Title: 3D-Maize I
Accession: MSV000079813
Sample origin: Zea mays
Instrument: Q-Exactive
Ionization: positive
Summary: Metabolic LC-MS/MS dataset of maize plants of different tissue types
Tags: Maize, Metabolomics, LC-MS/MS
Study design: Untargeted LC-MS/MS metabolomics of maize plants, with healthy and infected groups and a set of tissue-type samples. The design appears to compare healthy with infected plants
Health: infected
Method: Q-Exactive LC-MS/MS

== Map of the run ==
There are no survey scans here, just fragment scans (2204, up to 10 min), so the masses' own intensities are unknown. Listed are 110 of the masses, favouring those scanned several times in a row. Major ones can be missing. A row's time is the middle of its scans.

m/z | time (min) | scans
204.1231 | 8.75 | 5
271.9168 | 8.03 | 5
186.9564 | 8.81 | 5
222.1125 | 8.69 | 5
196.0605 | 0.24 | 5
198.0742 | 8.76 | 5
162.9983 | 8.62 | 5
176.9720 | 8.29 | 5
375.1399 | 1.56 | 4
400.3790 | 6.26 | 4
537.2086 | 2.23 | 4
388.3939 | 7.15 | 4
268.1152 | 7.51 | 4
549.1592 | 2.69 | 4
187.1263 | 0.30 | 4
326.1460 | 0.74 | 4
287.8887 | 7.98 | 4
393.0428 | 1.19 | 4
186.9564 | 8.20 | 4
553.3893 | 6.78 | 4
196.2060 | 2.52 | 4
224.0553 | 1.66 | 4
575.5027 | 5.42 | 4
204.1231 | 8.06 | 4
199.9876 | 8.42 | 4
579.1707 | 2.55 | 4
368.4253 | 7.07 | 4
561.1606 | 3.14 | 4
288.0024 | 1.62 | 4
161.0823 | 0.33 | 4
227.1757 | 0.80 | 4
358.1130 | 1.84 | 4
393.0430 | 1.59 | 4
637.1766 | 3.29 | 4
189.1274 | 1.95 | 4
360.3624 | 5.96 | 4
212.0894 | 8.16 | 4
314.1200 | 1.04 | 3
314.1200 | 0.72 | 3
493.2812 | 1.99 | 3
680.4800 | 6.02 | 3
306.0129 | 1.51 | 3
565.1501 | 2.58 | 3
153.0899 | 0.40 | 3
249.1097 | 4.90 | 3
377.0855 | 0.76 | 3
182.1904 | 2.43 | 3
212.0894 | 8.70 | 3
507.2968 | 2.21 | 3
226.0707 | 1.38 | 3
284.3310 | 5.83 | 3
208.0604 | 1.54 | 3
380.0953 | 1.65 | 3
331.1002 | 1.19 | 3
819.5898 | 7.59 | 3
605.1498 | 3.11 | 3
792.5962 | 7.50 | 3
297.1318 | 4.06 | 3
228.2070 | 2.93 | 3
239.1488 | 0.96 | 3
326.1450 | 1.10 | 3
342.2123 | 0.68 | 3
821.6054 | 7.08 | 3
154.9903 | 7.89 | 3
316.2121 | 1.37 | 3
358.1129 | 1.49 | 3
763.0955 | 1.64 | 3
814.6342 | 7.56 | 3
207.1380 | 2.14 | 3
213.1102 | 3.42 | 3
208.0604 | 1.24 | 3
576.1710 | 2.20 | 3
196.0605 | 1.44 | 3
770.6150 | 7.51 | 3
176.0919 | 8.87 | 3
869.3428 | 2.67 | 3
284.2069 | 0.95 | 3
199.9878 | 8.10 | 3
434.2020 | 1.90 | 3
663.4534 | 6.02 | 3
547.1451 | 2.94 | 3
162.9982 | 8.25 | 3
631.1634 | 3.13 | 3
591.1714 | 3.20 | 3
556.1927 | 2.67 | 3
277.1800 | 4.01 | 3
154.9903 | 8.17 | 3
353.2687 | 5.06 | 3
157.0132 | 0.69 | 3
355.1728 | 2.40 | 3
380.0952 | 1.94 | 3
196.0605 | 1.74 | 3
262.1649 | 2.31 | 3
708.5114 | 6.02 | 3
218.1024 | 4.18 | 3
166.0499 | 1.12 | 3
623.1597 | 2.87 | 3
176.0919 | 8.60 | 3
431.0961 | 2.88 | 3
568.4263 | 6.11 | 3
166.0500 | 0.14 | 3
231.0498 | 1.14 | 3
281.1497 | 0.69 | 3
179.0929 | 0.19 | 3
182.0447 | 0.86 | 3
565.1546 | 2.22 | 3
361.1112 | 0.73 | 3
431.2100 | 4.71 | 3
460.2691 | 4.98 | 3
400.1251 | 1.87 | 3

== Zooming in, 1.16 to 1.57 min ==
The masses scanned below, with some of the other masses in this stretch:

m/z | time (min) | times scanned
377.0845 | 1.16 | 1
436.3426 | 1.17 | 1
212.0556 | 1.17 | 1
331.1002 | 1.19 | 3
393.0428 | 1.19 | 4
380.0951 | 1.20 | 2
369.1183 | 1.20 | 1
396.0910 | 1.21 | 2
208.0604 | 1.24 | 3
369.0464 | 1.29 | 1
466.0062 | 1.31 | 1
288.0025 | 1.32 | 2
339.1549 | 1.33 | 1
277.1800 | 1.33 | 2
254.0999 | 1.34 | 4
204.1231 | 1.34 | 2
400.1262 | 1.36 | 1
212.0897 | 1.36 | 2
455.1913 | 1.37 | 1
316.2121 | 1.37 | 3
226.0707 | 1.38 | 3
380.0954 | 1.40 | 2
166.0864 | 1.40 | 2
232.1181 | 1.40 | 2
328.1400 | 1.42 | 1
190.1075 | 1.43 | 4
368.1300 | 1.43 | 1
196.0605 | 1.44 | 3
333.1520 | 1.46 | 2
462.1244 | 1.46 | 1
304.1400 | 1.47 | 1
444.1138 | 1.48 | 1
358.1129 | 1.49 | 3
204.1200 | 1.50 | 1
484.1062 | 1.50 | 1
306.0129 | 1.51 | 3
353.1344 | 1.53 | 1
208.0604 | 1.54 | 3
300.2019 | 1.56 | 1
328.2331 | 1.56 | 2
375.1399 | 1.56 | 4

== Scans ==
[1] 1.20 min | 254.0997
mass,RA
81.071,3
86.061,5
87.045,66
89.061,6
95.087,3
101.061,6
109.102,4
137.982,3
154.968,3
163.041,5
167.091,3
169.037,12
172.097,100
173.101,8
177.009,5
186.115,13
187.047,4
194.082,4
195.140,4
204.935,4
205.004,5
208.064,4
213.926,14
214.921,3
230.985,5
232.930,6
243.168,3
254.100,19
Likely formula C10H17NO5 ([M+Na]+, ion C10H17NNaO5+). A better scan would help confirm this.
Fragment ions:
  254.100: C10H17NNaO5+ precursor
  194.082: C10H12NO3+
  172.097: C8H14NO3+ (loss of C2H3NaO2)
  87.045: C4H7O2+
Structure candidates for C10H17NO5 [M+Na]+, most likely first:
  29% 2-[acetyl(2-acetyloxyethyl)amino]ethyl acetate, CC(=O)OCCN(CCOC(C)=O)C(C)=O
  71% something else

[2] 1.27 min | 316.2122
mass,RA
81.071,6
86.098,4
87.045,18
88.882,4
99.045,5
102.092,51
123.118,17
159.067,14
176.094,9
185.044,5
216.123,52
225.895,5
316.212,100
[M+H]+ of C16H29NO5; best candidate, uncertain: COC(=O)CCC(=O)OCCN1C(C)(C)CC(O)CC1(C)C. A better scan would help confirm this.
Fragment ions:
  316.212: C16H30NO5+ precursor
  216.123: C10H18NO4+
  102.092: C5H12NO+
  99.045: C5H7O2+
Structure candidates for C16H29NO5 [M+H]+, most likely first:
  50% COC(=O)CCC(=O)OCCN1C(C)(C)CC(O)CC1(C)C
  6% C=C(CC(=O)OC)OOCCN1C(C)(C)CC(O)CC1(C)C
  44% something else

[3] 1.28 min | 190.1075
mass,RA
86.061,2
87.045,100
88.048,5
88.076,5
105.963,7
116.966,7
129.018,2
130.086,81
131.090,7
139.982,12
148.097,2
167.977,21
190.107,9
Ion formula C8H16NO4+; adduct and structure open. Likely class: Carboxylic acids and derivatives.
Fragment ions:
  190.107: C8H16NO4+ precursor
  130.086: C6H12NO2+ (loss of C2H4O2)
  88.076: C4H10NO+
  87.045: C4H7O2+

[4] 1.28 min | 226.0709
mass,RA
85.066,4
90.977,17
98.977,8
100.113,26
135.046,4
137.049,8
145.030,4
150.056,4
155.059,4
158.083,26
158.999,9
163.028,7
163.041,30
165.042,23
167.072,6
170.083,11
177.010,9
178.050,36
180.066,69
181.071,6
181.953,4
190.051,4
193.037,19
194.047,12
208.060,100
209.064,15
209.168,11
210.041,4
Likely formula C10H11NO5 ([M+H]+, ion C10H12NO5+).
Fragment ions:
  208.060: C10H10NO4+ (loss of H2O)
  193.037: C9H7NO4+•
  180.066: C9H10NO3+ (loss of CH2O2)
  178.050: C9H8NO3+ (loss of CH4O2)
  165.042: C8H7NO3+•
Structure candidates for C10H11NO5 [M+H]+, most likely first:
  25% HM2BOA, COc1ccc2c(c1OC)OC(O)C(=O)N2
  5% COc1c(CO)ccc2c1OC(O)C(=O)N2
  3% 7-amino-3-hydroxy-4,6-dimethoxy-3H-2-benzofuran-1-one, COc1cc(OC)c2c(c1N)C(=O)OC2O
  67% something else

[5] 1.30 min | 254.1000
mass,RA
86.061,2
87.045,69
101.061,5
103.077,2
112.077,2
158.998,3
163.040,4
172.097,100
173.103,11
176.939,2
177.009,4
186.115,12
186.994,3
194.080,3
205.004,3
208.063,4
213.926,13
Likely formula C10H17NO5 ([M+Na]+, ion C10H17NNaO5+). Likely class: Carboxylic acids and derivatives. This ion alone may not settle the call.
Fragment ions:
  172.097: C8H14NO3+ (loss of C2H3NaO2)
  101.061: C5H9O2+
  87.045: C4H7O2+

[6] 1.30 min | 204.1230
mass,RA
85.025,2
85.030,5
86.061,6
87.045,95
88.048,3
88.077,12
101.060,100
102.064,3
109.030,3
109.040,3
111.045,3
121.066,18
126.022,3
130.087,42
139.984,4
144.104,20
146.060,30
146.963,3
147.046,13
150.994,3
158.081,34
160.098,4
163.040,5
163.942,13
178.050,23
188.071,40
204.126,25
Ion formula C9H18NO4+; adduct and structure open. Likely class: Carboxylic acids and derivatives.
Fragment ions:
  204.126: C9H18NO4+ precursor
  158.081: C7H12NO3+ (loss of C2H6O)
  130.087: C6H12NO2+ (loss of C3H6O2)
  101.060: C5H9O2+
  87.045: C4H7O2+

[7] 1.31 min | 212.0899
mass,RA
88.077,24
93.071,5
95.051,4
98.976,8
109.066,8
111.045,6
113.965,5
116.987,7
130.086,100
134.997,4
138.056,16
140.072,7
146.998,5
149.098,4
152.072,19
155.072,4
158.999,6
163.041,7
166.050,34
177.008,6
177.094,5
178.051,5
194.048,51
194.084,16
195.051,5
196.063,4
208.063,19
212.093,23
Best ion formula, uncertain: C8H15NNaO4+. A better scan would help confirm this.

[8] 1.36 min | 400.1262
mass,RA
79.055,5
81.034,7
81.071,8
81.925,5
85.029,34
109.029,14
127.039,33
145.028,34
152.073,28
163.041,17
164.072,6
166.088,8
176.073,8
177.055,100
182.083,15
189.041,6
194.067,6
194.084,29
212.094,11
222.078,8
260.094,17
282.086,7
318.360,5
Best ion formula, uncertain: C17H22NO10+. A better scan would help confirm this.
Fragment ions:
  189.041: C7H9O6+
  177.055: C10H9O3+
  145.028: C9H5O2+
  127.039: C6H7O3+
  109.029: C6H5O2+
  85.029: C4H5O2+
  81.034: C5H5O+

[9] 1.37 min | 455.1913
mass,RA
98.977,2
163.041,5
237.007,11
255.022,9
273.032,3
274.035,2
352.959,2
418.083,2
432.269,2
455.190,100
Best ion formula, uncertain: C22H31O10+. A better scan would help confirm this.

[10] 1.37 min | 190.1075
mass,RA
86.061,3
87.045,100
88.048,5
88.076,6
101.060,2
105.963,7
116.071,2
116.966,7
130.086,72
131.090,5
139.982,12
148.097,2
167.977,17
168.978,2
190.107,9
Ion formula C8H16NO4+; adduct and structure open. Likely class: Carboxylic acids and derivatives.
Fragment ions:
  190.107: C8H16NO4+ precursor
  130.086: C6H12NO2+ (loss of C2H4O2)
  88.076: C4H10NO+
  87.045: C4H7O2+

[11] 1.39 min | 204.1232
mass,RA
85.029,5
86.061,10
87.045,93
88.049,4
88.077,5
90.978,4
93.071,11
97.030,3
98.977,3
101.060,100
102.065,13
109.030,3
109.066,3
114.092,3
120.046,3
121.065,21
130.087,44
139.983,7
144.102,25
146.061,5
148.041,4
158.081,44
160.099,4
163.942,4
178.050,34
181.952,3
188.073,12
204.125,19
Ion formula C9H18NO4+; adduct and structure open. Likely class: Carboxylic acids and derivatives.
Fragment ions:
  204.125: C9H18NO4+ precursor
  158.081: C7H12NO3+ (loss of C2H6O)
  144.102: C7H14NO2+ (loss of C2H4O2)
  130.087: C6H12NO2+ (loss of C3H6O2)
  121.065: C8H9O+
  101.060: C5H9O2+
  87.045: C4H7O2+
  85.029: C4H5O2+

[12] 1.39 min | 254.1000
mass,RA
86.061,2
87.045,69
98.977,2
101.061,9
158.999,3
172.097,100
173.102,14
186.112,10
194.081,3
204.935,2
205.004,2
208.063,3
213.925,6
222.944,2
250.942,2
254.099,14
Likely formula C10H17NO5 ([M+Na]+, ion C10H17NNaO5+). Likely class: Carboxylic acids and derivatives. This ion alone may not settle the call.
Fragment ions:
  254.099: C10H17NNaO5+ precursor
  186.112: C9H16NO3+ (loss of CHNaO2)
  172.097: C8H14NO3+ (loss of C2H3NaO2)
  87.045: C4H7O2+

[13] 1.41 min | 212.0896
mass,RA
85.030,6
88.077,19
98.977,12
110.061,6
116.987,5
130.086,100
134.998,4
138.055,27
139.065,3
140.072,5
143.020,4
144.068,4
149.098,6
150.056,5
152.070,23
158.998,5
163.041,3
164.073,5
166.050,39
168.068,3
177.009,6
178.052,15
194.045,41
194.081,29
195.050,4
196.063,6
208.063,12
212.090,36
Best ion formula, uncertain: C8H15NNaO4+. A better scan would help confirm this.

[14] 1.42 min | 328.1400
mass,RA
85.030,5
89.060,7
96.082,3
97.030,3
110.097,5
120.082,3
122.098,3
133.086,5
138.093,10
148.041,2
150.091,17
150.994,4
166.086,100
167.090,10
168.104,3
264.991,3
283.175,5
Best ion formula, uncertain: C15H22NO7+.
Fragment ions:
  166.086: C9H12NO2+
  150.091: C9H12NO+
  133.086: C6H13O3+
  110.097: C7H12N+
  89.060: C4H9O2+

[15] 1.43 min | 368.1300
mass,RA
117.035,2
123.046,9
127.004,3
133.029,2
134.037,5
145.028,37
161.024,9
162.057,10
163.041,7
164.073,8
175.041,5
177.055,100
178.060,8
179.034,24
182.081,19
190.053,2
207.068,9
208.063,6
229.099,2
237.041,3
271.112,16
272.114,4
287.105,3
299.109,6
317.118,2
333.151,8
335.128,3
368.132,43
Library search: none. Ranked ion formulas (unconfirmed): C21H19FNO4+, score 0.21.

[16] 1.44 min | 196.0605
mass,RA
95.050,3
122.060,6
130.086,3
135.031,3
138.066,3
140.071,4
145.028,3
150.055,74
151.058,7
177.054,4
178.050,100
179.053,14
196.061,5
Ion formula C9H10NO4+; adduct and structure open.
Fragment ions:
  196.061: C9H10NO4+ precursor
  178.050: C9H8NO3+ (loss of H2O)
  150.055: C8H8NO2+ (loss of CH2O2)
  122.060: C7H8NO+ (loss of C2H2O3)

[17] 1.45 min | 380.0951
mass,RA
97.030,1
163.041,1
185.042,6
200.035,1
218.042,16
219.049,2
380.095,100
Likely formula C15H19NO9 ([M+Na]+, ion C15H19NNaO9+).
Fragment ions:
  380.095: C15H19NNaO9+ precursor
  219.049: C6H12NaO7+
  218.042: C9H9NNaO4+
  200.035: C11H6NO3+
  185.042: C6H10NaO5+

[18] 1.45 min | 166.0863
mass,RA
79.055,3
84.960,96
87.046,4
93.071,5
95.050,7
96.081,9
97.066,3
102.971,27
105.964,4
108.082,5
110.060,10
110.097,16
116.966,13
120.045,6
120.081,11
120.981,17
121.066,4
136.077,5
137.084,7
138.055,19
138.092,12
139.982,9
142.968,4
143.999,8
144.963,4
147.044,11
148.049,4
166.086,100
Likely formula C9H11NO2 ([M+H]+, ion C9H12NO2+).

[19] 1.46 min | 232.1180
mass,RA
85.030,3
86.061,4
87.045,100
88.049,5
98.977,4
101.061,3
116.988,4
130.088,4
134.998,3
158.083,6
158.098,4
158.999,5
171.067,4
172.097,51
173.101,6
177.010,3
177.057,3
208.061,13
Best ion formula, uncertain: C10H18NO5+. This ion alone may not settle the call.
Fragment ions:
  172.097: C8H14NO3+ (loss of C2H4O2)
  87.045: C4H7O2+

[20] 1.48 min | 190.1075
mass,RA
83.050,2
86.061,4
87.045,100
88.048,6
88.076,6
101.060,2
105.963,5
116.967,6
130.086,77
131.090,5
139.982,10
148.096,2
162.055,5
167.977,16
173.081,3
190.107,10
Ion formula C8H16NO4+; adduct and structure open. Likely class: Carboxylic acids and derivatives.
Fragment ions:
  190.107: C8H16NO4+ precursor
  130.086: C6H12NO2+ (loss of C2H4O2)
  88.076: C4H10NO+
  87.045: C4H7O2+

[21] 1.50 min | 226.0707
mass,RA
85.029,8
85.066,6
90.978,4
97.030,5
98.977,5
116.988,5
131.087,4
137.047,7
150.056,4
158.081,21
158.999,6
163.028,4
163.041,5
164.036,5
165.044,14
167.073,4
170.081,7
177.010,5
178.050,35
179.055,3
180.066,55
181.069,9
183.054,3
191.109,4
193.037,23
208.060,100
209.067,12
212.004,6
Likely formula C10H11NO5 ([M+H]+, ion C10H12NO5+).
Fragment ions:
  208.060: C10H10NO4+ (loss of H2O)
  193.037: C9H7NO4+•
  180.066: C9H10NO3+ (loss of CH2O2)
  178.050: C9H8NO3+ (loss of CH4O2)
  170.081: C8H12NO3+ (loss of C2O2)
  85.029: C4H5O2+
Structure candidates for C10H11NO5 [M+H]+, most likely first:
  35% HM2BOA, COc1ccc2c(c1OC)OC(O)C(=O)N2
  6% COc1c(CO)ccc2c1OC(O)C(=O)N2
  5% 7-amino-3-hydroxy-4,6-dimethoxy-3H-2-benzofuran-1-one, COc1cc(OC)c2c(c1N)C(=O)OC2O
  54% something else

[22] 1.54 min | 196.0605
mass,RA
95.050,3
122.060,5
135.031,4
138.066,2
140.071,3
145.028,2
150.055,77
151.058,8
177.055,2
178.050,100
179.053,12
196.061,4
Ion formula C9H10NO4+; adduct and structure open.
Fragment ions:
  196.061: C9H10NO4+ precursor
  178.050: C9H8NO3+ (loss of H2O)
  150.055: C8H8NO2+ (loss of CH2O2)
  122.060: C7H8NO+ (loss of C2H2O3)

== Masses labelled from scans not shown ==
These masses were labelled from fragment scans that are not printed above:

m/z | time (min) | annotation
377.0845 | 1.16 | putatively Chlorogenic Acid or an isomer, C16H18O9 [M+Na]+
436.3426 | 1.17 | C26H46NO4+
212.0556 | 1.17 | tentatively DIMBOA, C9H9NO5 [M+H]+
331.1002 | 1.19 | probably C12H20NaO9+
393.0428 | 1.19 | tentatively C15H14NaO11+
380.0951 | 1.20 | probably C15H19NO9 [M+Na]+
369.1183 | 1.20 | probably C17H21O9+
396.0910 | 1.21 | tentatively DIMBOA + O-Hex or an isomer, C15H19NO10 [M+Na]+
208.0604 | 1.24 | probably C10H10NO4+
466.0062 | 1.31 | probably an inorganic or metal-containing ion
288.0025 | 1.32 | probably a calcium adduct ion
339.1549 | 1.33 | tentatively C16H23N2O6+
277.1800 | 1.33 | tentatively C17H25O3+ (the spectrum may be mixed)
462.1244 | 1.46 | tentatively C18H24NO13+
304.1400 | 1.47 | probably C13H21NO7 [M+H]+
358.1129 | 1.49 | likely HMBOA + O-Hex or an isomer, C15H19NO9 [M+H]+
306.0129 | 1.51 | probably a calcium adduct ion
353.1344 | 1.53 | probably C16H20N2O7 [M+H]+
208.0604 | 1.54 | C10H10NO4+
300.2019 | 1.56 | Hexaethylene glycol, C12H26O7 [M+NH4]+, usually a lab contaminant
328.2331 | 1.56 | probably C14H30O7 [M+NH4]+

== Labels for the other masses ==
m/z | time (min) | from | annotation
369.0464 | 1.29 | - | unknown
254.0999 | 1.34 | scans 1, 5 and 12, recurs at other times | probably C10H17NO5 [M+Na]+ (perhaps background, or a peak's tail)
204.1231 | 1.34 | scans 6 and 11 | C9H18NO4+
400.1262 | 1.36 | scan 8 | tentatively C17H22NO10+
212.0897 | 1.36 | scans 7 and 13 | tentatively C8H15NNaO4+
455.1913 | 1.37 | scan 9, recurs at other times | tentatively C22H31O10+ (perhaps background, or a peak's tail)
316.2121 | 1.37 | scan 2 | tentatively COC(=O)CCC(=O)OCCN1C(C)(C)CC(O)CC1(C)C, C16H29NO5 [M+H]+, usually a lab contaminant
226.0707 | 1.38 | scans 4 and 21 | probably C10H11NO5 [M+H]+
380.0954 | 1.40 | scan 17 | probably C15H19NO9 [M+Na]+
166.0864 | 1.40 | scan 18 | probably C9H11NO2 [M+H]+
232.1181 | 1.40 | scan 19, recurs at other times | tentatively C10H18NO5+ (perhaps background, or a peak's tail)
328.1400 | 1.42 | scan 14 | tentatively C15H22NO7+
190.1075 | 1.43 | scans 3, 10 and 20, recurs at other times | C8H16NO4+ (perhaps background, or a peak's tail)
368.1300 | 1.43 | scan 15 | unknown
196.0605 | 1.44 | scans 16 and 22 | C9H10NO4+
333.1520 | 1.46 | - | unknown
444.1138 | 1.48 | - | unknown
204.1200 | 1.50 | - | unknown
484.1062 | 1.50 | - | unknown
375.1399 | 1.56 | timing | probably [M+NH4]+ of the molecule that gives 358.1129 (likely HMBOA + O-Hex or an isomer)

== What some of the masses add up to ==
- At 1.49 min, 2 masses probably come from one molecule, likely HMBOA + O-Hex or an isomer (C15H19NO9): 358.1129 [M+H]+ and 375.1399 [M+NH4]+.